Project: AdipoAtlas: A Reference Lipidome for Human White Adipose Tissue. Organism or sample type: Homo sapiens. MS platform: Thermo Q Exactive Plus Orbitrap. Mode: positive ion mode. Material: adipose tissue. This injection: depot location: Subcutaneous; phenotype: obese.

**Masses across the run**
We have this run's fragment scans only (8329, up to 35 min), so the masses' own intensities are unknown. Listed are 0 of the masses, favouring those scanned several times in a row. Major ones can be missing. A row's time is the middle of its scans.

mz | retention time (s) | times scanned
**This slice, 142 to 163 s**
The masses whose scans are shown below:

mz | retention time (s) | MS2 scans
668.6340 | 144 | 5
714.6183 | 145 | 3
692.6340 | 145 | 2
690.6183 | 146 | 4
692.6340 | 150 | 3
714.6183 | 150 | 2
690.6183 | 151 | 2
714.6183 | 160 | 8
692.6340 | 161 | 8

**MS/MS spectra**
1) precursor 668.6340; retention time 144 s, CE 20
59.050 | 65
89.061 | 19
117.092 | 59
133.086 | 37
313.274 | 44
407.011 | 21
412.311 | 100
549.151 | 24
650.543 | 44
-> Ion formula probably C45H82NO2+. Much of the strong signal is not assigned to this ion.

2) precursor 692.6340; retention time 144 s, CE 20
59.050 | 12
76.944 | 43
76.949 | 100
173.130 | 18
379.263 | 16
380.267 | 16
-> Ion formula probably C47H82NO2+.

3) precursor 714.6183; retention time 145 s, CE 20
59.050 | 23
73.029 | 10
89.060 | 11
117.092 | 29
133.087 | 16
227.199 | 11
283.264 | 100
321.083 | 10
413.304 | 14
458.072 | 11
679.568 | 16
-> Ion formula probably C47H81NNaO2+. This ion alone may not settle the call.
Annotated peaks:
m/z 59.050 C3H7O+
m/z 73.029 C3H5O2+
m/z 117.092 C6H13O2+
m/z 227.199 C14H27O2+
m/z 283.264 C18H35O2+

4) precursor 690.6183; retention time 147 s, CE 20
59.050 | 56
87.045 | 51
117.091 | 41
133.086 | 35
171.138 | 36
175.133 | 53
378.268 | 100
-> Ion formula probably C47H80NO2+.

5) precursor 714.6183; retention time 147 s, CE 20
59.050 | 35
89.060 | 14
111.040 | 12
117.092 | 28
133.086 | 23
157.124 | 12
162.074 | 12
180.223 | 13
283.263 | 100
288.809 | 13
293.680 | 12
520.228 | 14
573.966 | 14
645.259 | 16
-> Ion formula probably C47H81NNaO2+. This ion alone may not settle the call.
Annotated peaks:
m/z 59.050 C3H7O+
m/z 111.040 C4H8NaO2+
m/z 117.092 C6H13O2+
m/z 283.263 C18H35O2+

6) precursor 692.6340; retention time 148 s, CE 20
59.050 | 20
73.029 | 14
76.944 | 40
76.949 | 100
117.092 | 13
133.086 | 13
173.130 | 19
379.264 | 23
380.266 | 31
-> Ion formula probably C47H82NO2+.

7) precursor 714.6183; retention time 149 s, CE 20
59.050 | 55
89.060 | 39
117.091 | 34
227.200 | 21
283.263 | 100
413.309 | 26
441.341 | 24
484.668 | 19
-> Ion formula probably C47H81NNaO2+. This ion alone may not settle the call.
Annotated peaks:
m/z 59.050 C3H7O+
m/z 117.091 C6H13O2+
m/z 227.200 C14H27O2+
m/z 283.263 C18H35O2+

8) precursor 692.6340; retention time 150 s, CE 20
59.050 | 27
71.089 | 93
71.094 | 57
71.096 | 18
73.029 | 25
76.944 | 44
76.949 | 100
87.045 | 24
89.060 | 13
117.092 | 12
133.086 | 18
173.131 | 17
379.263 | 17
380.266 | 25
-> Ion formula probably C47H82NO2+. A better scan would help confirm this.

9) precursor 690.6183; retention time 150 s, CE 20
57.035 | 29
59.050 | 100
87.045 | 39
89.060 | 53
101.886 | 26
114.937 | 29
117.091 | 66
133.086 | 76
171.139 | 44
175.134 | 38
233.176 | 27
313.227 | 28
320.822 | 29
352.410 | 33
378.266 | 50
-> Ion formula probably C47H80NO2+.
Annotated peaks:
m/z 57.035 C3H5O+
m/z 59.050 C3H7O+
m/z 87.045 C4H7O2+
m/z 117.091 C6H13O2+
m/z 171.139 C10H19O2+

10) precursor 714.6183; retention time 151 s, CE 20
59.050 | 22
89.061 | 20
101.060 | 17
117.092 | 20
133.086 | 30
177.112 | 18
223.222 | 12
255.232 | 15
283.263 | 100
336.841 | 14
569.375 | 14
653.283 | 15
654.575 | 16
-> Ion formula probably C47H81NNaO2+. This ion alone may not settle the call.
Annotated peaks:
m/z 59.050 C3H7O+
m/z 101.060 C5H9O2+
m/z 117.092 C6H13O2+
m/z 255.232 C16H31O2+
m/z 283.263 C18H35O2+

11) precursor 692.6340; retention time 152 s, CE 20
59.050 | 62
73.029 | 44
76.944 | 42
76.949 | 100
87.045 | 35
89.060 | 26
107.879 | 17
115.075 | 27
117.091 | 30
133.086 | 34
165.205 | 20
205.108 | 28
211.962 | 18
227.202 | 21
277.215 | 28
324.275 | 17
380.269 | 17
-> Ion formula probably C47H82NO2+.
Annotated peaks:
m/z 59.050 C3H7O+
m/z 73.029 C3H5O2+
m/z 87.045 C4H7O2+
m/z 115.075 C6H11O2+
m/z 117.091 C6H13O2+
m/z 227.202 C14H27O2+
m/z 277.215 C18H29O2+

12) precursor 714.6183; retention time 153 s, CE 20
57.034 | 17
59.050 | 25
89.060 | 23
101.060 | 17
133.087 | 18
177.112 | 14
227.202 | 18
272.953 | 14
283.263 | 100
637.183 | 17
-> Ion formula probably C47H81NNaO2+. This ion alone may not settle the call.
Annotated peaks:
m/z 57.034 C3H5O+
m/z 59.050 C3H7O+
m/z 101.060 C5H9O2+
m/z 227.202 C14H27O2+
m/z 283.263 C18H35O2+

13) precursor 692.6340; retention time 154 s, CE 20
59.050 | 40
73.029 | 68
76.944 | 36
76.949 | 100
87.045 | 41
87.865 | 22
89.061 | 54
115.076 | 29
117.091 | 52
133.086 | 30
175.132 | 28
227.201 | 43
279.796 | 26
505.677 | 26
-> Ion formula probably C47H82NO2+.
Ranked candidates for C47H78O2 [M+NH4]+:
13% CCCCCC=CCC=CCC=CCC=CCCCC(=O)OC1CCC2(C)C(CCC3C2CCC2(C)C(C(C)CCCC(C)C)CCC32)C1
5% CCCCCC=CCC=CCC=CCCCCC(=O)OC1CCC2(C)C(=CCC3C2CCC2(C)C(C(C)CCC(CC)C(C)C)CCC32)C1
82% not listed
Annotated peaks:
m/z 59.050 C3H7O+
m/z 73.029 C3H5O2+
m/z 87.045 C4H7O2+
m/z 115.076 C6H11O2+
m/z 117.091 C6H13O2+
m/z 227.201 C14H27O2+

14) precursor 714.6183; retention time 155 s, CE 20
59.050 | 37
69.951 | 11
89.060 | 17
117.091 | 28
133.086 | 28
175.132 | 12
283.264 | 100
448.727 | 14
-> Ion formula probably C47H81NNaO2+. This ion alone may not settle the call.
Annotated peaks:
m/z 59.050 C3H7O+
m/z 117.091 C6H13O2+
m/z 283.264 C18H35O2+

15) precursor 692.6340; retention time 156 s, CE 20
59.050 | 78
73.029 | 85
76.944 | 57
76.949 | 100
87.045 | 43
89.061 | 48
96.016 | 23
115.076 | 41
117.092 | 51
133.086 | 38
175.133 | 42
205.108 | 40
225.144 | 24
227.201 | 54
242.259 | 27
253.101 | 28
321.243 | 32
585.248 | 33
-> Ion formula probably C47H82NO2+.
Annotated peaks:
m/z 59.050 C3H7O+
m/z 73.029 C3H5O2+
m/z 87.045 C4H7O2+
m/z 115.076 C6H11O2+
m/z 117.092 C6H13O2+
m/z 227.201 C14H27O2+

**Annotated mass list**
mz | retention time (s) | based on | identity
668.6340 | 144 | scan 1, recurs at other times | tentatively C45H82NO2+ (the spectrum may be mixed) (perhaps background, or a peak's tail)
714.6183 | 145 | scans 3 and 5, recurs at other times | tentatively C47H81NNaO2+ (perhaps background, or a peak's tail)
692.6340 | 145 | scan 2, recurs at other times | tentatively C47H82NO2+ (perhaps background, or a peak's tail)
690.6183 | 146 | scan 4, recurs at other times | tentatively C47H80NO2+ (perhaps background, or a peak's tail)
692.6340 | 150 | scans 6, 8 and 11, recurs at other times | tentatively C47H82NO2+ (perhaps background, or a peak's tail)
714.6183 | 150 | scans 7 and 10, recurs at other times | tentatively C47H81NNaO2+ (perhaps background, or a peak's tail)
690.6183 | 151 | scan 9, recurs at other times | tentatively C47H80NO2+ (perhaps background, or a peak's tail)
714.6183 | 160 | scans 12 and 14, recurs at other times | tentatively C47H81NNaO2+ (perhaps background, or a peak's tail)
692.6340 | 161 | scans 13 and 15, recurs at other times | tentatively C47H82NO2+ (perhaps background, or a peak's tail)